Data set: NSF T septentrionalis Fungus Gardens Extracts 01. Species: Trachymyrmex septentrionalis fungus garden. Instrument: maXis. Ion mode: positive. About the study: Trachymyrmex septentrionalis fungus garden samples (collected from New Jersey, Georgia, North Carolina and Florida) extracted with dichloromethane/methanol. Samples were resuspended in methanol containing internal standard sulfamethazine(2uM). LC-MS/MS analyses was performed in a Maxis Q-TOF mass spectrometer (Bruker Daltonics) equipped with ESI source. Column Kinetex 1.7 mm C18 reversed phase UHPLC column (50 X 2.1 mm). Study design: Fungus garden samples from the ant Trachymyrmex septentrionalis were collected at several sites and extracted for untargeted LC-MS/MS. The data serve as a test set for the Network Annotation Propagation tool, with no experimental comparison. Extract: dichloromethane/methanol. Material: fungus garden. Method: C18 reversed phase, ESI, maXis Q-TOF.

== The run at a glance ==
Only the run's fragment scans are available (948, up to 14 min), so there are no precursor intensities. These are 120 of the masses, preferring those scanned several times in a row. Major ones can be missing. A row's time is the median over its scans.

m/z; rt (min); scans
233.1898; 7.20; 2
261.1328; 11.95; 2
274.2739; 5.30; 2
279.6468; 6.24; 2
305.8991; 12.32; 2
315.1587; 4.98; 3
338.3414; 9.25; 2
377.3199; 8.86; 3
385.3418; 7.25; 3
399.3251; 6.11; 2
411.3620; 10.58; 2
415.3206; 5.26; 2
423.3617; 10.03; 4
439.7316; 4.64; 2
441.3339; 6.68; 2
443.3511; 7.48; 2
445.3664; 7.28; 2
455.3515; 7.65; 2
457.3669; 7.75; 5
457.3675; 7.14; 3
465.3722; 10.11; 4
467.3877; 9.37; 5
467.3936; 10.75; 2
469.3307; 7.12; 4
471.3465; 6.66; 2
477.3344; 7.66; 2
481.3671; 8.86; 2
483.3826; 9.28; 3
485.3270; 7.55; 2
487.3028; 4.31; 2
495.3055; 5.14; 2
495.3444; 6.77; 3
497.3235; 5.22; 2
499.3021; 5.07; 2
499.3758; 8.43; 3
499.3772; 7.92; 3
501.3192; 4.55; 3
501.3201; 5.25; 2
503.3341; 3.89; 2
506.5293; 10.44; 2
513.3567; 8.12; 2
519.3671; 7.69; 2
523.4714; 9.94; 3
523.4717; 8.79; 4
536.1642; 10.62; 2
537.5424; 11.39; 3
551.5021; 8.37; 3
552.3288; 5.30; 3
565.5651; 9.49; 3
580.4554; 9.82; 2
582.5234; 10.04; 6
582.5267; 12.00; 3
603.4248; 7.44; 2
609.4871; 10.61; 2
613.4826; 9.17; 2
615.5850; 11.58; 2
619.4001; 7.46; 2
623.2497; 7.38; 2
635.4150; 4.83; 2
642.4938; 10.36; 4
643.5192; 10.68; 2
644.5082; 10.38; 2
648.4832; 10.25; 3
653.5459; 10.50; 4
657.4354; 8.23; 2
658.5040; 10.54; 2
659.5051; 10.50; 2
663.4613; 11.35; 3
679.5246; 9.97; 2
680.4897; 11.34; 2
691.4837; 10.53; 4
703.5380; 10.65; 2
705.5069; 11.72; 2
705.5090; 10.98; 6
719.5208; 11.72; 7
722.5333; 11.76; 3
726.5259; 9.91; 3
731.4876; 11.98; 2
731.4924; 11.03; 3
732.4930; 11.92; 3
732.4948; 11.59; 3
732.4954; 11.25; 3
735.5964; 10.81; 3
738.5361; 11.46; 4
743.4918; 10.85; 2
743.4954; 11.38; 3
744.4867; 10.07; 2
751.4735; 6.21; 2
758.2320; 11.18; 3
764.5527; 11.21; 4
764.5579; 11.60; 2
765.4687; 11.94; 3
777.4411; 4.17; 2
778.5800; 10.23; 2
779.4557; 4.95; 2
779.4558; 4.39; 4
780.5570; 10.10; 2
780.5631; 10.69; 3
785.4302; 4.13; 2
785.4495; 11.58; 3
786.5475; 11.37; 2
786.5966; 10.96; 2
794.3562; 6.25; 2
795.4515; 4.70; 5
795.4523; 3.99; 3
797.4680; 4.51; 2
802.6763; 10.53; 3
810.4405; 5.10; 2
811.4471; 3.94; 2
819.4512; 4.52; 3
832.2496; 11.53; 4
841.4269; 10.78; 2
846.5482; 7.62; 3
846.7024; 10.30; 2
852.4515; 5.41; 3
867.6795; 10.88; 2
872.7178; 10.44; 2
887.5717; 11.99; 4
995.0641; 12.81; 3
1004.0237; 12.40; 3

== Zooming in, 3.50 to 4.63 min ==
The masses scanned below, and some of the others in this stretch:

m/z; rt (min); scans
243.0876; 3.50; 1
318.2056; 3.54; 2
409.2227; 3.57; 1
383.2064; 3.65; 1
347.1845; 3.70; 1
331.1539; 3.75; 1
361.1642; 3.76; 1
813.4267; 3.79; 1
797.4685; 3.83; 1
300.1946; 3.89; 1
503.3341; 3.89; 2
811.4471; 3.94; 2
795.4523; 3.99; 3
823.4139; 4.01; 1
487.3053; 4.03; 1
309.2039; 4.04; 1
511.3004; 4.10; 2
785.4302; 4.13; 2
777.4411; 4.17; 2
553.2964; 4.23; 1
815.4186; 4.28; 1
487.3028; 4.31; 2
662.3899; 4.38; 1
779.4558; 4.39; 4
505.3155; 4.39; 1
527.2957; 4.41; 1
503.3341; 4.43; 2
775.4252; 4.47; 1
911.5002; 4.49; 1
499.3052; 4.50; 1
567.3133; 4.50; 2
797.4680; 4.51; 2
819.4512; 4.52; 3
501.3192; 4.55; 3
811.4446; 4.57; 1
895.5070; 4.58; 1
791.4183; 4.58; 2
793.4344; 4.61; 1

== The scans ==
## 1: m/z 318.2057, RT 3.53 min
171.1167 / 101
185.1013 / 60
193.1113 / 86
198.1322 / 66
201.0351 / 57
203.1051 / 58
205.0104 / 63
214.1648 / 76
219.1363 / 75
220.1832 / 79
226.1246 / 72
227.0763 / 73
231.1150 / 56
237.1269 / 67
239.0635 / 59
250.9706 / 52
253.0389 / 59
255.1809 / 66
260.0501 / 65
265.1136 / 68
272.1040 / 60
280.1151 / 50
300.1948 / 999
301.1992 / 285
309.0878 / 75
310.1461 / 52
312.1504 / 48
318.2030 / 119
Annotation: Ion formula C19H28NO3+; adduct and structure open.
Fragment ions: 171.1167 C13H15+ (C6H13NO3 lost); 237.1269 C17H17O+; 300.1948 C19H26NO2+ (H2O lost); 318.2030 C19H28NO3+ precursor

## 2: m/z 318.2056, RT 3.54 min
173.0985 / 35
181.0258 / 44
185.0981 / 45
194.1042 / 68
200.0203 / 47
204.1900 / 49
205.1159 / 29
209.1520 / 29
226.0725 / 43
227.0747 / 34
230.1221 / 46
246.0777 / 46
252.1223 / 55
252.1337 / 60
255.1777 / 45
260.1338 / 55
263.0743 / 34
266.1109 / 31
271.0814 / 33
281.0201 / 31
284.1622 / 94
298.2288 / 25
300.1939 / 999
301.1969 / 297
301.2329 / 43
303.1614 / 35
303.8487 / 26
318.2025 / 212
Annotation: Ion formula probably C19H28NO3+.

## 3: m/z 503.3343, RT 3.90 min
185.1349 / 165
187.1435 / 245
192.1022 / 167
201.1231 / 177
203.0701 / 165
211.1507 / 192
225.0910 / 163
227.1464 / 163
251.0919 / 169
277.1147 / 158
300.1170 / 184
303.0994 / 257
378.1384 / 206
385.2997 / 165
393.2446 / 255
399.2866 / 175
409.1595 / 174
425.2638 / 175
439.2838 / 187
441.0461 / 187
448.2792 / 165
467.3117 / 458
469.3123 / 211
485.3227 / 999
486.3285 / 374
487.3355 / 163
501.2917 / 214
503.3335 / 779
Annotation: Ion formula probably C28H48NaO6+.

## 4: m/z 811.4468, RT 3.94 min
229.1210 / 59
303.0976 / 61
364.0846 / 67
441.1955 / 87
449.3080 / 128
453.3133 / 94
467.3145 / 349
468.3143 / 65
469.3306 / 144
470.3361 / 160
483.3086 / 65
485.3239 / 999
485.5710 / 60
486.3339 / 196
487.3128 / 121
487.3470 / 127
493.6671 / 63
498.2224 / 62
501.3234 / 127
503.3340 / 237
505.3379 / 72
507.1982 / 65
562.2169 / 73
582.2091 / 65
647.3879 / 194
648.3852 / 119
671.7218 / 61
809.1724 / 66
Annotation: Ion formula C42H67O15+; adduct and structure open.
Fragment ions: 229.1210 C15H17O2+; 441.1955 C18H33O12+; 467.3145 C30H43O4+; 469.3306 C30H45O4+; 483.3086 C30H43O5+; 485.3239 C30H45O5+; 486.3339 C30H46O5+•; 487.3128 C22H47O11+; 503.3340 C30H47O6+; 648.3852 C36H56O10+•

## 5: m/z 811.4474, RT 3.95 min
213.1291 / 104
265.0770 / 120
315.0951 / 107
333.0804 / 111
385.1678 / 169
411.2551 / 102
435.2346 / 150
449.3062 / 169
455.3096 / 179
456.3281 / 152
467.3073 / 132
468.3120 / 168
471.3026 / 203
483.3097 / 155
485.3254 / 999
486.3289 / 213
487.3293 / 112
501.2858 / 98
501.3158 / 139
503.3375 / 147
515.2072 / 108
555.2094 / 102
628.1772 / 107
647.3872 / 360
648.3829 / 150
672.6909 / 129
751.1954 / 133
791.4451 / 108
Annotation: Ion formula C42H67O15+; adduct and structure open. A better scan would help confirm this.

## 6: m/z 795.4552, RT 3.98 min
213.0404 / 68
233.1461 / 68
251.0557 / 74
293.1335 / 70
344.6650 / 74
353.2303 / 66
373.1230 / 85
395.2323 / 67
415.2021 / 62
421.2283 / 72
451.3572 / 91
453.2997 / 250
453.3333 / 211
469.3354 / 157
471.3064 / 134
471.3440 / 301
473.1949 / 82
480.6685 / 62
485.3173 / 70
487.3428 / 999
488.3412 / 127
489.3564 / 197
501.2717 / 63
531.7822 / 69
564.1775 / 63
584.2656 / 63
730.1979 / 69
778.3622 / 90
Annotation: Ion formula probably C42H67O14+. A better scan would help confirm this.
Fragment ions: 251.0557 C12H11O6+; 293.1335 C23H17+; 353.2303 C20H33O5+; 373.1230 C27H17O2+; 451.3572 C31H47O2+; 453.2997 C29H41O4+; 469.3354 C23H49O9+; 487.3428 C30H47O5+; 489.3564 C30H49O5+

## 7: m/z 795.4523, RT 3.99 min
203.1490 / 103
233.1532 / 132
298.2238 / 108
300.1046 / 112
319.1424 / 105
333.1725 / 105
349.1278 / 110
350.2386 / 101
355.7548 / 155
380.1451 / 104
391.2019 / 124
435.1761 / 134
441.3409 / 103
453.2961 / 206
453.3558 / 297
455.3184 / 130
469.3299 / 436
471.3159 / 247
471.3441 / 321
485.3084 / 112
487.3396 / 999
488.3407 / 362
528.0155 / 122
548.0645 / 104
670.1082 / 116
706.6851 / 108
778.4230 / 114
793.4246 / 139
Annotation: Ion formula probably C42H67O14+.
Fragment ions: 233.1532 C15H21O2+; 349.1278 C18H21O7+; 380.1451 C19H24O8+•; 453.3558 C27H49O5+; 469.3299 C30H45O4+; 471.3159 C22H47O10+; 471.3441 C30H47O4+; 485.3084 C26H45O8+; 487.3396 C30H47O5+

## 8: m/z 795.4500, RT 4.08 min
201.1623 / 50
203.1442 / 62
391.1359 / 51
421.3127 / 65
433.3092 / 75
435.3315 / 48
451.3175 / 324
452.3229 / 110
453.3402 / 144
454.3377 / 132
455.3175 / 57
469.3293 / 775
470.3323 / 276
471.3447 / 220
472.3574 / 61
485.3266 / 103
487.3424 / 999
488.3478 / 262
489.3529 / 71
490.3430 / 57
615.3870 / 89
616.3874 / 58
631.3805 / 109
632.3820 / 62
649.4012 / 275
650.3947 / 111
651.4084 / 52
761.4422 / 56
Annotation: C42H67O14+; most likely C42H66O14 as [M+H]+. No structure assigned.
Fragment ions: 433.3092 C30H41O2+; 435.3315 C23H47O7+; 453.3402 C23H49O8+; 469.3293 C30H45O4+; 471.3447 C30H47O4+; 485.3266 C30H45O5+; 487.3424 C30H47O5+; 615.3870 C36H55O8+ (C6H12O6 lost); 631.3805 C36H55O9+ (C6H12O5 lost)
Candidates for C42H66O14 [M+H]+, with the chance of each: CC1OC(OC2CCC3(C)C(CCC4(C)C3C=CC3=C5CC(C)(C)CCC5(CO)C(=O)C(O)C34C)C2(C)CO)C(O)C(OC2OC(CO)C(O)C(O)C2O)C1O, p=18%; other, p=82%

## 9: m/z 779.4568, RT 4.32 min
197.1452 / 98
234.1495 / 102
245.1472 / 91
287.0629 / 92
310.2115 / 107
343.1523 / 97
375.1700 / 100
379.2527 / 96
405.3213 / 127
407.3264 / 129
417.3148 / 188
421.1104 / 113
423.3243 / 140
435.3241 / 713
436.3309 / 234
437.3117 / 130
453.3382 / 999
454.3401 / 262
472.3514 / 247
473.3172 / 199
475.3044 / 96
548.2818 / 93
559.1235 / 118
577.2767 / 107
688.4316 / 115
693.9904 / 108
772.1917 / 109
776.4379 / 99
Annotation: Ion formula C42H67O13+; adduct and structure open.

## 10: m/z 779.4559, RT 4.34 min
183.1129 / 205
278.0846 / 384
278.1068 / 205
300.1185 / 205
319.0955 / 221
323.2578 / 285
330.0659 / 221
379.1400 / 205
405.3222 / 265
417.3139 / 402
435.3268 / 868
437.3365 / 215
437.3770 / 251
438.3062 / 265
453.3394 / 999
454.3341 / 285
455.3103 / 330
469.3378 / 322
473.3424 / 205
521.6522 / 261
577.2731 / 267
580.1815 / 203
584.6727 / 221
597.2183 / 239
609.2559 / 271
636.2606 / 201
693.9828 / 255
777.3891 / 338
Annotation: Ion formula probably C42H67O13+.

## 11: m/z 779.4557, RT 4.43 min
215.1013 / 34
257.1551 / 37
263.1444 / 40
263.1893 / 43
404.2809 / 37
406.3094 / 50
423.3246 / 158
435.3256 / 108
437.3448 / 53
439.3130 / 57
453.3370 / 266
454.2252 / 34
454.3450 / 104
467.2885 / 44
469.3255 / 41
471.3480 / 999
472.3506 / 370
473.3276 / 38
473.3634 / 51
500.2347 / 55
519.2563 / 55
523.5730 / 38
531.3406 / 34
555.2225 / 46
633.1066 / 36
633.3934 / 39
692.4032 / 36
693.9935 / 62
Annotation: Ion formula probably C42H67O13+.
Fragment ions: 423.3246 C29H43O2+; 435.3256 C30H43O2+; 437.3448 C23H49O7+; 453.3370 C30H45O3+; 454.3450 C30H46O3+•; 471.3480 C30H47O4+; 473.3634 C30H49O4+; 519.2563 C28H39O9+

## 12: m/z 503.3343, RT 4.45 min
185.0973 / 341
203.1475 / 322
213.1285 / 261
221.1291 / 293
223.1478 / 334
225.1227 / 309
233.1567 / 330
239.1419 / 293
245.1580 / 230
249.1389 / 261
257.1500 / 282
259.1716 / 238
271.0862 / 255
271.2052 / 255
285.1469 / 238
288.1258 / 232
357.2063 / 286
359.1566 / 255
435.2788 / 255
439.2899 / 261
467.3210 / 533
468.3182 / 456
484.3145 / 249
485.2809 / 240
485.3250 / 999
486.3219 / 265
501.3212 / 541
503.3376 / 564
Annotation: Ion formula probably C30H47O6+. A better scan would help confirm this. Much of the strong signal is not assigned to this ion.

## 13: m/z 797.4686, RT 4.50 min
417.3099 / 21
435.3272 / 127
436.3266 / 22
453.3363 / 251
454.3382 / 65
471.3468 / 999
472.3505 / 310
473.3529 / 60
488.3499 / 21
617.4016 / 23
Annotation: C42H69O14+; most likely C42H68O14 as [M+H]+. No structure assigned.
Fragment ions: 435.3272 C30H43O2+; 453.3363 C30H45O3+; 471.3468 C30H47O4+

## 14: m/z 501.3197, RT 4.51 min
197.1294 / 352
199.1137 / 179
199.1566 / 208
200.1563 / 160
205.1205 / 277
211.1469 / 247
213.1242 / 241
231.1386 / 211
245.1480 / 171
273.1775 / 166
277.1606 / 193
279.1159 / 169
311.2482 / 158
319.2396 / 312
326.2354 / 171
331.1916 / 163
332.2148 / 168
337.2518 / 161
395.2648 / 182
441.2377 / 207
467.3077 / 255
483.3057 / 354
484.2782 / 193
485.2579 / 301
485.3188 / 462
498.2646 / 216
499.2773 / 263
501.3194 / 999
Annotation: Ion formula probably C30H45O6+. A better scan would help confirm this. Much of the strong signal is not assigned to this ion.

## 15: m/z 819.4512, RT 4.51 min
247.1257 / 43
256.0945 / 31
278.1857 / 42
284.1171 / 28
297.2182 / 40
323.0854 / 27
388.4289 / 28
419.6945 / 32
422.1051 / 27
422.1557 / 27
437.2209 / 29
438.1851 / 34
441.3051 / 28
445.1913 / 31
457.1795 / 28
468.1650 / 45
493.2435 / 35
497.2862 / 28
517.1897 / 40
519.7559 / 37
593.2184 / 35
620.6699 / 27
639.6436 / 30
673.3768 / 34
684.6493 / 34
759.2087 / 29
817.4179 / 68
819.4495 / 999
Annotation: Appears at about the same time as scan 13, and the two masses fit one molecule, C42H68O14, as [M+H]+ there and [M+Na]+ here. That would make the ion C42H68NaO14+.
Fragment ions: 256.0945 C12H16O6+•; 297.2182 C19H30NaO+; 438.1851 C20H31NaO9+•; 441.3051 C21H45O9+; 493.2435 C26H37O9+; 497.2862 C28H42NaO6+; 593.2184 C27H38NaO13+; 819.4495 C42H68NaO14+ precursor

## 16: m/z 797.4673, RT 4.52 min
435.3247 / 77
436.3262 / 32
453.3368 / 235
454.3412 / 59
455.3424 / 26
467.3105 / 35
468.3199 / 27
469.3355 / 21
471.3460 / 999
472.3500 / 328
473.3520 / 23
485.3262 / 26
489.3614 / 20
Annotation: C42H69O14+; most likely C42H68O14 as [M+H]+. No structure assigned.
Fragment ions: 435.3247 C30H43O2+; 453.3368 C30H45O3+; 471.3460 C30H47O4+

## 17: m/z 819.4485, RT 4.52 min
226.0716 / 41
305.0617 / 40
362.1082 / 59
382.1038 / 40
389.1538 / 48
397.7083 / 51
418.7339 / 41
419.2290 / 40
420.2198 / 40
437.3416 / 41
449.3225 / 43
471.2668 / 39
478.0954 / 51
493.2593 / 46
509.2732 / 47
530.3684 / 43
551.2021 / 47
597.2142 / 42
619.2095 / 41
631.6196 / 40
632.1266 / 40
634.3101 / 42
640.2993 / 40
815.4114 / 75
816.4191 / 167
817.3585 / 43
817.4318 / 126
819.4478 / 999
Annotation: Comes out with scan 13, and the two masses fit one molecule, C42H68O14, as [M+H]+ there and [M+Na]+ here. So this ion is probably C42H68NaO14+.

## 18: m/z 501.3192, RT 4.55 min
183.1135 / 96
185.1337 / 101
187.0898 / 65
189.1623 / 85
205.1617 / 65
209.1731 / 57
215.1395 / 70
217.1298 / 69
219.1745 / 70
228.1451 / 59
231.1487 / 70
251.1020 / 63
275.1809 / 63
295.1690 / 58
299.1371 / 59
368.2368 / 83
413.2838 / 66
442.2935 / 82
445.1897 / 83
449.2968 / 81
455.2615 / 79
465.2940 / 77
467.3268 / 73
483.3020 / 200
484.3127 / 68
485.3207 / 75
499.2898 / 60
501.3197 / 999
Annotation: Ion formula probably C30H45O6+. A better scan would help confirm this.

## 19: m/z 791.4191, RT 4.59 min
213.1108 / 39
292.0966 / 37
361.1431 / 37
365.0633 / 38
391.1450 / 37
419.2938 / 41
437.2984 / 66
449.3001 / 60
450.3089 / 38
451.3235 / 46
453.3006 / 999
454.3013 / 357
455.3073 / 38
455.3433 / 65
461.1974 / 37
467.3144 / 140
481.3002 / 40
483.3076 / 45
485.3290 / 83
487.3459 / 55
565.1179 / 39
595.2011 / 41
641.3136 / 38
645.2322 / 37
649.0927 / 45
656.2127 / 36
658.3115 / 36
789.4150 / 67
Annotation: Ion formula probably C42H63O14+.
Fragment ions: 419.2938 C29H39O2+; 453.3006 C29H41O4+; 467.3144 C30H43O4+; 595.2011 C28H35O14+ (C14H28 lost)

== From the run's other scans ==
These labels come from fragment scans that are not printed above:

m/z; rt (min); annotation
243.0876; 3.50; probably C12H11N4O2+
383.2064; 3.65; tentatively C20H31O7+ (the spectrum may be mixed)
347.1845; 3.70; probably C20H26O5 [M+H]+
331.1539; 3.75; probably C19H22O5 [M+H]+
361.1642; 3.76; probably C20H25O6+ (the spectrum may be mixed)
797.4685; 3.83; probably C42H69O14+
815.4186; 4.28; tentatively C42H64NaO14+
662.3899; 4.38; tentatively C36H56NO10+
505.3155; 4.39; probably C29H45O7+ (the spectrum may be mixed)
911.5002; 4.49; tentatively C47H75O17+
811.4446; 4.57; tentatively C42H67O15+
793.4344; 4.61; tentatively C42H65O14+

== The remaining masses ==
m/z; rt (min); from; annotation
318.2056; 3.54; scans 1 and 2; C19H28NO3+
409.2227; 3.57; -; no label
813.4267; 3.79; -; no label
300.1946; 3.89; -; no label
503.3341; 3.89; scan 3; tentatively C28H48NaO6+
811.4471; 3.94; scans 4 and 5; C42H67O15+
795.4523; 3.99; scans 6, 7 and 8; probably C42H66O14 [M+H]+
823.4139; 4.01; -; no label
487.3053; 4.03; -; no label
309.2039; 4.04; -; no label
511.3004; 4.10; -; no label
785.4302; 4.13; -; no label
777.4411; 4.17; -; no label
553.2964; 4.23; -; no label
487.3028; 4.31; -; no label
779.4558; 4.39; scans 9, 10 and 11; probably C42H67O13+
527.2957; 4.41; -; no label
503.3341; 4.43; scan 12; tentatively C30H47O6+ (the spectrum may be mixed)
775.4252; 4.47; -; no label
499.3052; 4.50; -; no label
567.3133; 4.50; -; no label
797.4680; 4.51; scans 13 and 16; probably C42H68O14 [M+H]+
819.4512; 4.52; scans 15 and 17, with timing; probably [M+Na]+ of the molecule that gives 797.4680 (C42H68O14)
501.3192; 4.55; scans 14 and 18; tentatively C30H45O6+ (the spectrum may be mixed)
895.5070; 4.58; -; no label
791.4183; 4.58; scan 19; tentatively C42H63O14+

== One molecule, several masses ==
- At 4.51 min, 2 masses probably come from one molecule, C42H68O14: 797.4680 [M+H]+ and 819.4512 [M+Na]+.